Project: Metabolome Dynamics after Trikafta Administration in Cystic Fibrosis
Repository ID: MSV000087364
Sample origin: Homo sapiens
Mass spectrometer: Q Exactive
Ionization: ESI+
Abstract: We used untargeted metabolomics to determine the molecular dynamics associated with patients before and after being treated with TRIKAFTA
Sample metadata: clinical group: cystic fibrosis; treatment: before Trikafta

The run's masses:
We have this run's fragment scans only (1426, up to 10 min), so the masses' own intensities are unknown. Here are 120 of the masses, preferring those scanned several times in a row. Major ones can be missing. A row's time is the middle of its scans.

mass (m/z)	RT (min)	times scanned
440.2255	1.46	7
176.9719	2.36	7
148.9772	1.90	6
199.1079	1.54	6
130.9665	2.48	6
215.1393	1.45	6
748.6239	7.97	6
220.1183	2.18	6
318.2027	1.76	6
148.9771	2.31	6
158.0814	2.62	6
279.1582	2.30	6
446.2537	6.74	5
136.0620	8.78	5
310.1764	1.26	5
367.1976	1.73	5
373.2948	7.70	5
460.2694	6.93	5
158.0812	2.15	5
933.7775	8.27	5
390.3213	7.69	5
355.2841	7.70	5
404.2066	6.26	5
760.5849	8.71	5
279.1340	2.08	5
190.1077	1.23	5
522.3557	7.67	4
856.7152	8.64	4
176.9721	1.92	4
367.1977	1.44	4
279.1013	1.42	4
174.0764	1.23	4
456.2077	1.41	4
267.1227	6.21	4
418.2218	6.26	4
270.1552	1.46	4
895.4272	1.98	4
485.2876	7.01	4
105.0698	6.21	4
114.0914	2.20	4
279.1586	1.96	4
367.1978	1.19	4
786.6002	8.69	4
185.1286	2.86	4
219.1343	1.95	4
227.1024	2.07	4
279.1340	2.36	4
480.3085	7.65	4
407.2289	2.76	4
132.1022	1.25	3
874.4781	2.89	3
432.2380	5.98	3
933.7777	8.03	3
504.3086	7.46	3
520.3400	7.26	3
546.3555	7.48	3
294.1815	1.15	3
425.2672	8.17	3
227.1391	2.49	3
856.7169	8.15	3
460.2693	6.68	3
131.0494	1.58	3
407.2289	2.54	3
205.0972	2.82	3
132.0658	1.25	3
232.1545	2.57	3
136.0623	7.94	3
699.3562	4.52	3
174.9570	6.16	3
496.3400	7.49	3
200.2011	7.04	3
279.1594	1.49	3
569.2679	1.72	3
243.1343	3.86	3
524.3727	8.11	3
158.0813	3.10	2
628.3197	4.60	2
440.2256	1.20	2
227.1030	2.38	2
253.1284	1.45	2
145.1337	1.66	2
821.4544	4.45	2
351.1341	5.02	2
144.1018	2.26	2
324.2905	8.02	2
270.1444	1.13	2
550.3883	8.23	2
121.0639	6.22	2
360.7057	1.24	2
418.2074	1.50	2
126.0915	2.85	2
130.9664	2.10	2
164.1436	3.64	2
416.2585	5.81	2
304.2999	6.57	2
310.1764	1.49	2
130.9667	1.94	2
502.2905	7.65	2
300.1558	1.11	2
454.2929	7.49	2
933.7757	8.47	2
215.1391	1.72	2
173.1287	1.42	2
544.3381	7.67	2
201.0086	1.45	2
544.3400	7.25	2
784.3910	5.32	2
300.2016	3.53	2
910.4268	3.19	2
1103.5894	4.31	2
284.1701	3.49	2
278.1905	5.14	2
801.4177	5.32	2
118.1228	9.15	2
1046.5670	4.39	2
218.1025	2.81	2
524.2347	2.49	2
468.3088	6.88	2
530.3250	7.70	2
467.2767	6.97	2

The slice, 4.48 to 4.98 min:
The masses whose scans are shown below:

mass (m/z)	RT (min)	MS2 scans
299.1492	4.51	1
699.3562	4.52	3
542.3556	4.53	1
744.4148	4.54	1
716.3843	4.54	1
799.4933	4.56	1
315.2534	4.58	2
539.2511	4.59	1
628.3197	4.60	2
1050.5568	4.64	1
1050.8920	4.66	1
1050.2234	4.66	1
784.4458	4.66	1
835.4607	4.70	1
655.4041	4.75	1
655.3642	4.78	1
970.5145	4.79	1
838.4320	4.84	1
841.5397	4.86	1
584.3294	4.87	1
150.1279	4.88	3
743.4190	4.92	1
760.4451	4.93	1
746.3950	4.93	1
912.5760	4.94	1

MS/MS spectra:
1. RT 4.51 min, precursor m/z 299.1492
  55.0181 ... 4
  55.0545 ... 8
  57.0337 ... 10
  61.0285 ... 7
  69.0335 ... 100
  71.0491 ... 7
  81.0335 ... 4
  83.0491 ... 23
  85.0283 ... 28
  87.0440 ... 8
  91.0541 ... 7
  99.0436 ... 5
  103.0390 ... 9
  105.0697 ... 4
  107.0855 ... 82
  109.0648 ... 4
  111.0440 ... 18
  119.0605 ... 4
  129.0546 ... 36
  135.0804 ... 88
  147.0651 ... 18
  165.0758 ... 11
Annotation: C15H23O6+; most likely C15H22O6 as [M+H]+. No structure assigned.
Peak assignments:
  55.0545 C4H7+
  57.0337 C3H5O+
  61.0285 C2H5O2+
  69.0335 C4H5O+
  71.0491 C4H7O+
  81.0335 C5H5O+
  83.0491 C5H7O+
  85.0283 C4H5O2+
  87.0440 C4H7O2+
  91.0541 C7H7+
  99.0436 C5H7O2+
  103.0390 C4H7O3+ (C11H16O3 lost)
  105.0697 C8H9+ (C7H14O6 lost)
  107.0855 C8H11+ (C7H12O6 lost)
  111.0440 C6H7O2+ (C9H16O4 lost)
  129.0546 C6H9O3+ (C9H14O3 lost)
  135.0804 C9H11O+ (C6H12O5 lost)
  147.0651 C6H11O4+ (C9H12O2 lost)
  165.0758 C6H13O5+ (C9H10O lost)
Possible structures for C15H22O6 [M+H]+ (probability):
  Cc1ccc(C2OCC(O)C(C(O)C(O)CO)O2)cc1C 0.14
  Cc1ccc(C2OC(CO)C(O)C(C(O)CO)O2)cc1C 0.11
  Cc1ccc(C2OCC(O)C(C(O)C(O)CO)O2)c(C)c1 0.05
  none of these 0.70

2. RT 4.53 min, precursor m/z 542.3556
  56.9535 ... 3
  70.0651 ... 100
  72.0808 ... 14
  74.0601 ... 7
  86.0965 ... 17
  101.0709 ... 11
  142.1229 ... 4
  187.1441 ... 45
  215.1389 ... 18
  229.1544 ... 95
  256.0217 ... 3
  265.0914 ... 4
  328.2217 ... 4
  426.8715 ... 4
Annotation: C26H48N5O7+; most likely C26H47N5O7 as [M+H]+. No structure assigned. This scan alone may not settle the call.
Peak assignments:
  70.0651 C4H8N+
  72.0808 C4H10N+
  74.0601 C3H8NO+
  86.0965 C5H12N+
  101.0709 C4H9N2O+
  142.1229 C8H16NO+
  187.1441 C9H19N2O2+
  215.1389 C10H19N2O3+
  229.1544 C11H21N2O3+
  328.2217 C16H30N3O4+

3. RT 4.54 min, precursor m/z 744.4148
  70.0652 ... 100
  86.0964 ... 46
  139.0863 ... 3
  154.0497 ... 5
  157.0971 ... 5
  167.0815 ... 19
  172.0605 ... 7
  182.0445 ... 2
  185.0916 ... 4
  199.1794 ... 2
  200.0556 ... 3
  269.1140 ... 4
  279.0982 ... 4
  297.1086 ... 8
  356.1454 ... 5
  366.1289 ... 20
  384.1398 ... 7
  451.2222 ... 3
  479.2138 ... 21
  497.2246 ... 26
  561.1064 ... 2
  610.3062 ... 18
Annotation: By mass alone: 167.0815 C8H11N2O2+, 157.0971 C7H13N2O2+, 154.0497 C7H8NO3+, 86.0964 C5H12N+, 70.0652 C4H8N+. Formula: undetermined. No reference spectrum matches.

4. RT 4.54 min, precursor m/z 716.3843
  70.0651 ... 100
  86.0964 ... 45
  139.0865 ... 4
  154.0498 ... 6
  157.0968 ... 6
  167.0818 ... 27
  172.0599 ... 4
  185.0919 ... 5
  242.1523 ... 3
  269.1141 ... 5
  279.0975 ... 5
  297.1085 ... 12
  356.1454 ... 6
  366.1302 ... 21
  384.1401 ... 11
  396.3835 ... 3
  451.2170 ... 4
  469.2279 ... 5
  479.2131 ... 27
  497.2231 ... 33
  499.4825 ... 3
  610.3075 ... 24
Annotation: Best ion formula, uncertain: C31H54N7O12+. This ion alone may not settle the call.
Peak assignments:
  70.0651 C4H8N+
  86.0964 C5H12N+
  154.0498 C7H8NO3+
  157.0968 C7H13N2O2+
  167.0818 C8H11N2O2+
  185.0919 C8H13N2O3+
  279.0975 C13H15N2O5+
  497.2231 C22H33N4O9+
  610.3075 C28H44N5O10+ (C3H10N2O2 lost)

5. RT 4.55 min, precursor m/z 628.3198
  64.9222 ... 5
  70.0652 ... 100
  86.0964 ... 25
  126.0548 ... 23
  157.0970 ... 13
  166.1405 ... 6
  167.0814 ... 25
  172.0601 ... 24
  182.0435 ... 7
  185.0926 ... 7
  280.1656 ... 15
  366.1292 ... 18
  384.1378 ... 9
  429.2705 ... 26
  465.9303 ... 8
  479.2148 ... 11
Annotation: By mass alone: 167.0814 C8H11N2O2+, 157.0970 C7H13N2O2+, 126.0548 C6H8NO2+, 86.0964 C5H12N+, 70.0652 C4H8N+. Formula: undetermined. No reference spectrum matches.

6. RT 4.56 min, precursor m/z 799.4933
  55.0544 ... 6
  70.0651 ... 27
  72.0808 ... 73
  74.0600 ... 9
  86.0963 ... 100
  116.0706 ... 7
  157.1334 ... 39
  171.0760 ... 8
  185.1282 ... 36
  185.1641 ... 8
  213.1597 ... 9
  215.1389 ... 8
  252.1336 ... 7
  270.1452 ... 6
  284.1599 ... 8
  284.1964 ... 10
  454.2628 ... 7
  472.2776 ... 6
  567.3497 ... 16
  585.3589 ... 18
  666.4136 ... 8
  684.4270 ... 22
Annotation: By mass alone: 171.0760 C7H11N2O3+, 157.1334 C8H17N2O+, 116.0706 C5H10NO2+, 86.0963 C5H12N+, 74.0600 C3H8NO+, 72.0808 C4H10N+, 70.0651 C4H8N+, 55.0544 C4H7+. Formula: undetermined. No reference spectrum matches.

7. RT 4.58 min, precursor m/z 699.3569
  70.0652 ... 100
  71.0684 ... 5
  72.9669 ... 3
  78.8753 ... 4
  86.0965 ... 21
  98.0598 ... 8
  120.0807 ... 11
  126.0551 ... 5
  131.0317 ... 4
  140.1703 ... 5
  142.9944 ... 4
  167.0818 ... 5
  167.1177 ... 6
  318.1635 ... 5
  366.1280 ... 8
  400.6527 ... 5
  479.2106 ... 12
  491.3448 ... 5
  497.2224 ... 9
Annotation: C31H51N6O12+; most likely C31H50N6O12 as [M+H]+. No structure assigned. This scan alone may not settle the call.
Peak assignments:
  70.0652 C4H8N+
  86.0965 C5H12N+
  98.0598 C5H8NO+
  120.0807 C8H10N+
  126.0551 C6H8NO2+
  167.0818 C8H11N2O2+
  167.1177 C9H15N2O+
  491.3448 C23H47N4O7+

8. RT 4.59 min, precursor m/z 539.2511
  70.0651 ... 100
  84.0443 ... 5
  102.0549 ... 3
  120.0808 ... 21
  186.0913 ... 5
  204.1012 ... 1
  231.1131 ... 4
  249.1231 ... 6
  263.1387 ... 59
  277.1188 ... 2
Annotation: Ion formula C28H35N4O7+; adduct and structure open. Class: Polypeptides.
Peak assignments:
  70.0651 C4H8N+
  84.0443 C4H6NO+
  120.0808 C8H10N+
  186.0913 C12H12NO+
  249.1231 C13H17N2O3+
  263.1387 C14H19N2O3+

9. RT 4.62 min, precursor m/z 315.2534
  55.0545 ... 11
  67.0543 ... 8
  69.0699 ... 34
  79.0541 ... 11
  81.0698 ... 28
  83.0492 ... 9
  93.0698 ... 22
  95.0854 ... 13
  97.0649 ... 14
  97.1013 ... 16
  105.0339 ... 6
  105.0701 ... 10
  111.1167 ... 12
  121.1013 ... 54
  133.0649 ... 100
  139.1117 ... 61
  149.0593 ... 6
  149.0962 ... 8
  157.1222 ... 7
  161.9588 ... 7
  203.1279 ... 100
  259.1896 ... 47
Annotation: [M+H]+ of C18H34O4, probably Dibutyl sebacate, CCCCOC(=O)CCCCCCCCC(=O)OCCCC.
Peak assignments:
  55.0545 C4H7+
  67.0543 C5H7+
  69.0699 C5H9+
  79.0541 C6H7+
  81.0698 C6H9+
  83.0492 C5H7O+
  93.0698 C7H9+
  95.0854 C7H11+
  97.0649 C6H9O+
  97.1013 C7H13+
  105.0339 C7H5O+
  105.0701 C8H9+
  111.1167 C8H15+
  121.1013 C9H13+
  133.0649 C9H9O+
  139.1117 C9H15O+ (C9H20O3 lost)
  149.0962 C10H13O+
  157.1222 C9H17O2+ (C9H18O2 lost)
  203.1279 C10H19O4+ (C8H16 lost)
  259.1896 C14H27O4+ (C4H8 lost)
Possible structures for C18H34O4 [M+H]+ (probability):
  Dibutyl sebacate, CCCCOC(=O)CCCCCCCCC(=O)OCCCC 0.87
  none of these 0.13

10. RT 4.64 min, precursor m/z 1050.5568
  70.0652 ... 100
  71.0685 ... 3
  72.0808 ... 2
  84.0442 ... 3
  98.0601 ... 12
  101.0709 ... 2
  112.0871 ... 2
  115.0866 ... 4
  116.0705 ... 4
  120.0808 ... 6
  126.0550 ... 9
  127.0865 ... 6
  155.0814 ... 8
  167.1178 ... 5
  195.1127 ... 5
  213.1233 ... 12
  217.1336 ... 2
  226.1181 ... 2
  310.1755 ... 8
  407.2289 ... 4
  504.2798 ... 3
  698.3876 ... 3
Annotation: By mass alone: 155.0814 C7H11N2O2+, 127.0865 C6H11N2O+, 126.0550 C6H8NO2+, 120.0808 C8H10N+, 98.0601 C5H8NO+, 70.0652 C4H8N+. Formula: undetermined. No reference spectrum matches.

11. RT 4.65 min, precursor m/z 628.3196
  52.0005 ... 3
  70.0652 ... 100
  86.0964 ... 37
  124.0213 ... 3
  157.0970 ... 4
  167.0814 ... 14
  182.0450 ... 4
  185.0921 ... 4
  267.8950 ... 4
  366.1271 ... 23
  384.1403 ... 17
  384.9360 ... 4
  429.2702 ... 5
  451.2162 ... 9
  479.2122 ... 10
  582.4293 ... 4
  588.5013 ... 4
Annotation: By mass alone: 167.0814 C8H11N2O2+, 86.0964 C5H12N+, 70.0652 C4H8N+. Formula: undetermined. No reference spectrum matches.

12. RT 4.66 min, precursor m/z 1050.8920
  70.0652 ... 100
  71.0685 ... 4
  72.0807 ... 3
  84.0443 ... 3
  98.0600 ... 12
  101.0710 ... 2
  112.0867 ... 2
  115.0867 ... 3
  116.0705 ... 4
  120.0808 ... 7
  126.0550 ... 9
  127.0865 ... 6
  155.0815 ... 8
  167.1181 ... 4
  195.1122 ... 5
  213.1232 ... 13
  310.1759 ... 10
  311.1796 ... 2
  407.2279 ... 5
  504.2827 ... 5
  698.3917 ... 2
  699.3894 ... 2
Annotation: By mass alone: 155.0815 C7H11N2O2+, 127.0865 C6H11N2O+, 126.0550 C6H8NO2+, 120.0808 C8H10N+, 98.0600 C5H8NO+, 70.0652 C4H8N+. Formula: undetermined. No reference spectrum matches.

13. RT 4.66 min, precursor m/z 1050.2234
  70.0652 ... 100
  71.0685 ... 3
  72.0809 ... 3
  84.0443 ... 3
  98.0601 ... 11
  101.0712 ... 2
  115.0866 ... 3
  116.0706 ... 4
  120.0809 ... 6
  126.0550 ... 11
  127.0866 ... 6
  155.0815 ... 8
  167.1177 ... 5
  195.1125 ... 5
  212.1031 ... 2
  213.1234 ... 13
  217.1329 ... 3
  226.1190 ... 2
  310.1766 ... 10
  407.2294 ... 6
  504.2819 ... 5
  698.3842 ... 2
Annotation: By mass alone: 155.0815 C7H11N2O2+, 127.0866 C6H11N2O+, 126.0550 C6H8NO2+, 120.0809 C8H10N+, 98.0601 C5H8NO+, 70.0652 C4H8N+. Formula: undetermined. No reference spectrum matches.

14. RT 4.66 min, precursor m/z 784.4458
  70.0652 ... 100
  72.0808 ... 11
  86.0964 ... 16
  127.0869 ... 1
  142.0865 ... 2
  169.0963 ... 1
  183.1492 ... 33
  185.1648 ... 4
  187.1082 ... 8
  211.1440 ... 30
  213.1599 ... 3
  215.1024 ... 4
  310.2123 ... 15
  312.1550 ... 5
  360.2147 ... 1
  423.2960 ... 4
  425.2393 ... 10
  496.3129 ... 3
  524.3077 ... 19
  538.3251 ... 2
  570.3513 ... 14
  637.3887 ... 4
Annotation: C36H62N7O12+; most likely C36H61N7O12 as [M+H]+. No structure assigned.
Peak assignments:
  70.0652 C4H8N+
  72.0808 C4H10N+
  86.0964 C5H12N+
  183.1492 C10H19N2O+
  185.1648 C10H21N2O+
  187.1082 C8H15N2O3+
  211.1440 C11H19N2O2+
  310.2123 C16H28N3O3+
  312.1550 C14H22N3O5+
  637.3887 C30H57N2O12+ (C6H5N5 lost)

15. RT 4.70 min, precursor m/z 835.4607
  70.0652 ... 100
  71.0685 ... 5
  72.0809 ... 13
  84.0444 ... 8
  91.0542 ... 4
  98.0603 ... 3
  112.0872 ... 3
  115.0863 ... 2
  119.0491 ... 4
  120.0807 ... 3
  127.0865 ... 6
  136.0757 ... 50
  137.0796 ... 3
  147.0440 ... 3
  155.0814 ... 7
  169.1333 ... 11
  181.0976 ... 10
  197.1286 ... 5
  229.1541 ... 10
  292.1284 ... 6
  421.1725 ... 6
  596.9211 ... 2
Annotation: By mass alone: 155.0814 C7H11N2O2+, 136.0757 C8H10NO+, 127.0865 C6H11N2O+, 84.0444 C4H6NO+, 72.0809 C4H10N+, 70.0652 C4H8N+. Formula: undetermined. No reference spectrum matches.

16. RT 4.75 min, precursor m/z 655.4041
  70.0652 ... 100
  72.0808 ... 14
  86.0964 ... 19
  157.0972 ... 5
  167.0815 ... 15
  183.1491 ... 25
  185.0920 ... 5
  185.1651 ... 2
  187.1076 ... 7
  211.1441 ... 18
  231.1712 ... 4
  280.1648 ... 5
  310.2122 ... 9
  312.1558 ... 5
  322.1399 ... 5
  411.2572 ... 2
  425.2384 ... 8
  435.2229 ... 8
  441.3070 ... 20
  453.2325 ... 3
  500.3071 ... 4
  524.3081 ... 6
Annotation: C31H55N6O9+; most likely C31H54N6O9 as [M+H]+. No structure assigned.
Peak assignments:
  70.0652 C4H8N+
  72.0808 C4H10N+
  86.0964 C5H12N+
  157.0972 C7H13N2O2+
  167.0815 C8H11N2O2+
  183.1491 C10H19N2O+
  185.0920 C8H13N2O3+
  187.1076 C8H15N2O3+
  211.1441 C11H19N2O2+
  280.1648 C14H22N3O3+
  310.2122 C16H28N3O3+
  312.1558 C14H22N3O5+
  322.1399 C15H20N3O5+
  425.2384 C20H33N4O6+
  435.2229 C21H31N4O6+
  500.3071 C23H42N5O7+ (C8H13NO2 lost)
  524.3081 C25H42N5O7+ (C6H13NO2 lost)

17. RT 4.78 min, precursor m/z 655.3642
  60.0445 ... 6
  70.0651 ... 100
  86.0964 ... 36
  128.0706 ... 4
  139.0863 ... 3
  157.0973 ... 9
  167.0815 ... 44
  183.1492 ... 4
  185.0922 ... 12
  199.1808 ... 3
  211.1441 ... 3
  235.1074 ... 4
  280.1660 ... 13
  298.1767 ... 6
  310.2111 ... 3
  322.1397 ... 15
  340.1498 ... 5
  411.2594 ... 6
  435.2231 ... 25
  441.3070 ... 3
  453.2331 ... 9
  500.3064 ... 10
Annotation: By mass alone: 167.0815 C8H11N2O2+, 157.0973 C7H13N2O2+, 86.0964 C5H12N+, 70.0651 C4H8N+, 60.0445 C2H6NO+. Formula: undetermined. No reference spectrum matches.

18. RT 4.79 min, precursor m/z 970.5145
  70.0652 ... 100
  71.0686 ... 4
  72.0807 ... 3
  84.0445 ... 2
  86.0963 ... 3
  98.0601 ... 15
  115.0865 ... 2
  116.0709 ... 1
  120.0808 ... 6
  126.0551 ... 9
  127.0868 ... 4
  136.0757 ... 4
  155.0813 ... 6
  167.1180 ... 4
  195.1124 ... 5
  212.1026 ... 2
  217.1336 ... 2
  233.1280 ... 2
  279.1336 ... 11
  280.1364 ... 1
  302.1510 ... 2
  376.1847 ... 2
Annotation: By mass alone: 155.0813 C7H11N2O2+, 126.0551 C6H8NO2+, 120.0808 C8H10N+, 98.0601 C5H8NO+, 70.0652 C4H8N+. Formula: undetermined. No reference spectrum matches.

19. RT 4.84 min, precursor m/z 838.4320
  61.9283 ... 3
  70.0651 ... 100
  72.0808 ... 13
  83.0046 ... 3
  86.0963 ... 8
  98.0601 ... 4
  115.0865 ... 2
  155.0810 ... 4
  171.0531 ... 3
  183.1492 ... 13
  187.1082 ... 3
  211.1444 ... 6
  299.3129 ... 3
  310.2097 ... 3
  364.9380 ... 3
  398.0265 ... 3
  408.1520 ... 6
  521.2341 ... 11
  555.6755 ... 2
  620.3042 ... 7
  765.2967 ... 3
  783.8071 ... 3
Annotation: By mass alone: 86.0963 C5H12N+, 72.0808 C4H10N+, 70.0651 C4H8N+. Formula: undetermined. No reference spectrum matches.

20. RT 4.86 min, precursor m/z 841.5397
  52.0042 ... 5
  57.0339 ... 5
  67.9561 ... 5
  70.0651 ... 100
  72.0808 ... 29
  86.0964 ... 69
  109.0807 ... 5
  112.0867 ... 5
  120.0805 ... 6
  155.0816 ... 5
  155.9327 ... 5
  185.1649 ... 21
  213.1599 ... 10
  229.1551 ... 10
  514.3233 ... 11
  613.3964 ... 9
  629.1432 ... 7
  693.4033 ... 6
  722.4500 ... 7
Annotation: By mass alone: 155.0816 C7H11N2O2+, 120.0805 C8H10N+, 112.0867 C5H10N3+, 86.0964 C5H12N+, 72.0808 C4H10N+, 70.0651 C4H8N+, 57.0339 C3H5O+. Formula: undetermined. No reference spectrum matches.

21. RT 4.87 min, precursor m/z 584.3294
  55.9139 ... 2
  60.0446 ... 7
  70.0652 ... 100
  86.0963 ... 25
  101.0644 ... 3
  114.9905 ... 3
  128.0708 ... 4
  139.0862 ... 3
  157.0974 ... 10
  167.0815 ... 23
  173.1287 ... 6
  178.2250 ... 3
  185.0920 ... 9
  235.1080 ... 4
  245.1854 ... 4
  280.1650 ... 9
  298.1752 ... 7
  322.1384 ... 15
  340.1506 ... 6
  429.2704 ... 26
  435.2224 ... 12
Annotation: Best ion formula, uncertain: C27H46N5O9+.
Peak assignments:
  60.0446 C2H6NO+
  70.0652 C4H8N+
  86.0963 C5H12N+
  128.0708 C6H10NO2+
  157.0974 C7H13N2O2+
  167.0815 C8H11N2O2+
  173.1287 C8H17N2O2+
  185.0920 C8H13N2O3+
  245.1854 C12H25N2O3+
  280.1650 C14H22N3O3+
  298.1752 C14H24N3O4+
  322.1384 C15H20N3O5+
  340.1506 C15H22N3O6+
  429.2704 C20H37N4O6+ (C7H9NO3 lost)
  435.2224 C21H31N4O6+ (C6H15NO3 lost)

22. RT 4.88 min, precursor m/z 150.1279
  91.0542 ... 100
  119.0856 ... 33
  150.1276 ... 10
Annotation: Ion formula C10H16N+; adduct and structure open.
Peak assignments:
  91.0542 C7H7+ (C3H9N lost)
  119.0856 C9H11+ (CH5N lost)
  150.1276 precursor

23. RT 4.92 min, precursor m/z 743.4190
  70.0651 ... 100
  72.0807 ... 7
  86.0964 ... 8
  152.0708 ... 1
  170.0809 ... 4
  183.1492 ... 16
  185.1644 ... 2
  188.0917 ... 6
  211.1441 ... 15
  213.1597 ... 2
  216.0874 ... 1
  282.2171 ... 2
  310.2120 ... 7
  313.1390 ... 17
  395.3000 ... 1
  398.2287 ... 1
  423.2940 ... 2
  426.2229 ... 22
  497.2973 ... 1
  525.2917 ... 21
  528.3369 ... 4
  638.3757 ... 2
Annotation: Best ion formula, uncertain: C34H59N6O12+.
Peak assignments:
  70.0651 C4H8N+
  72.0807 C4H10N+
  86.0964 C5H12N+
  170.0809 C8H12NO3+
  183.1492 C10H19N2O+
  188.0917 C8H14NO4+
  211.1441 C11H19N2O2+
  310.2120 C16H28N3O3+
  313.1390 C14H21N2O6+
  426.2229 C20H32N3O7+

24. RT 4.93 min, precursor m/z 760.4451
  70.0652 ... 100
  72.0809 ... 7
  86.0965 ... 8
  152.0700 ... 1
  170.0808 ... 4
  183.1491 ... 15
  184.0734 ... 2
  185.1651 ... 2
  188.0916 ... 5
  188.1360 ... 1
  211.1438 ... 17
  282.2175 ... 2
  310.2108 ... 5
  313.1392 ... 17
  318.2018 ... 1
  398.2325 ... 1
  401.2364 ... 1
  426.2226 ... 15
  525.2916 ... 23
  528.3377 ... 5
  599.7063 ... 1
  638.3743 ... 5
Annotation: By mass alone: 86.0965 C5H12N+, 72.0809 C4H10N+, 70.0652 C4H8N+. Formula: undetermined. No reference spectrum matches.

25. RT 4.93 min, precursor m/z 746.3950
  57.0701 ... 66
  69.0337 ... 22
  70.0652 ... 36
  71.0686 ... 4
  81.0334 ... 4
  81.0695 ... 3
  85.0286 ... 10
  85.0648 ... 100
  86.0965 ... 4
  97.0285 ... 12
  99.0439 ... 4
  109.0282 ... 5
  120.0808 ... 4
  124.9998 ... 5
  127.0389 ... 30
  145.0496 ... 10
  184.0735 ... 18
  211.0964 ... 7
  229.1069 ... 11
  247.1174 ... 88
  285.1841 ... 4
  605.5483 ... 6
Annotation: Ion formula C36H60NO15+; adduct and structure open.
Peak assignments:
  57.0701 C4H9+
  69.0337 C4H5O+
  85.0286 C4H5O2+
  85.0648 C5H9O+
  97.0285 C5H5O2+
  109.0282 C6H5O2+
  127.0389 C6H7O3+
  145.0496 C6H9O4+
  211.0964 C11H15O4+
  229.1069 C11H17O5+
  247.1174 C11H19O6+

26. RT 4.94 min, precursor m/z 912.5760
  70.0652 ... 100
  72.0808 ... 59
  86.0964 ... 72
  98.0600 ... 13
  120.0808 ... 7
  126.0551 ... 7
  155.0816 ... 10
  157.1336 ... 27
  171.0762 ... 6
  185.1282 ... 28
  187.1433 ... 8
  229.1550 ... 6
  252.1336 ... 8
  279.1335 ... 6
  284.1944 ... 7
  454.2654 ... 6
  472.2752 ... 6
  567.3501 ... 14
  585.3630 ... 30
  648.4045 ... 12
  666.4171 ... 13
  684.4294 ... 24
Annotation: By mass alone: 171.0762 C7H11N2O3+, 157.1336 C8H17N2O+, 155.0816 C7H11N2O2+, 126.0551 C6H8NO2+, 120.0808 C8H10N+, 98.0600 C5H8NO+, 86.0964 C5H12N+, 72.0808 C4H10N+, 70.0652 C4H8N+. Formula: undetermined. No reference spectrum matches.

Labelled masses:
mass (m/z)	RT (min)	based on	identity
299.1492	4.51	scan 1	probably C15H22O6 [M+H]+
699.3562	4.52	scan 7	probably C31H50N6O12 [M+H]+
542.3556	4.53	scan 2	probably C26H47N5O7 [M+H]+
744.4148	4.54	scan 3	not assigned
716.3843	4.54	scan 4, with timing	probably [M+NH4]+ of the molecule that gives 699.3562 (C31H50N6O12)
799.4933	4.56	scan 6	not assigned
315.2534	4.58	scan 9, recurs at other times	likely Dibutyl sebacate, C18H34O4 [M+H]+, usually a lab contaminant (perhaps background, or a peak's tail)
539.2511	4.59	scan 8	C28H35N4O7+
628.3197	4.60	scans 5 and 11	not assigned
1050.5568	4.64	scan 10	not assigned
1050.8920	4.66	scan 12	not assigned
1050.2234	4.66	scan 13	not assigned
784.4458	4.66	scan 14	probably C36H61N7O12 [M+H]+
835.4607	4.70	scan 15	not assigned
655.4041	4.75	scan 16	probably C31H54N6O9 [M+H]+
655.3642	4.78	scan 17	not assigned
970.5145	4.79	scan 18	not assigned
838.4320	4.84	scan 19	not assigned
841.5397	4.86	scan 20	not assigned
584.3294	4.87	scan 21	tentatively C27H46N5O9+
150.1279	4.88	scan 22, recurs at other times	C10H16N+ (perhaps background, or a peak's tail)
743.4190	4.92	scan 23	tentatively C34H59N6O12+
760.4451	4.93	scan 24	not assigned
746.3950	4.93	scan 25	C36H60NO15+
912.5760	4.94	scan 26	not assigned

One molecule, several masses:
- At 4.52 min, 2 masses probably come from one molecule, C31H50N6O12: 699.3562 [M+H]+ and 716.3843 [M+NH4]+.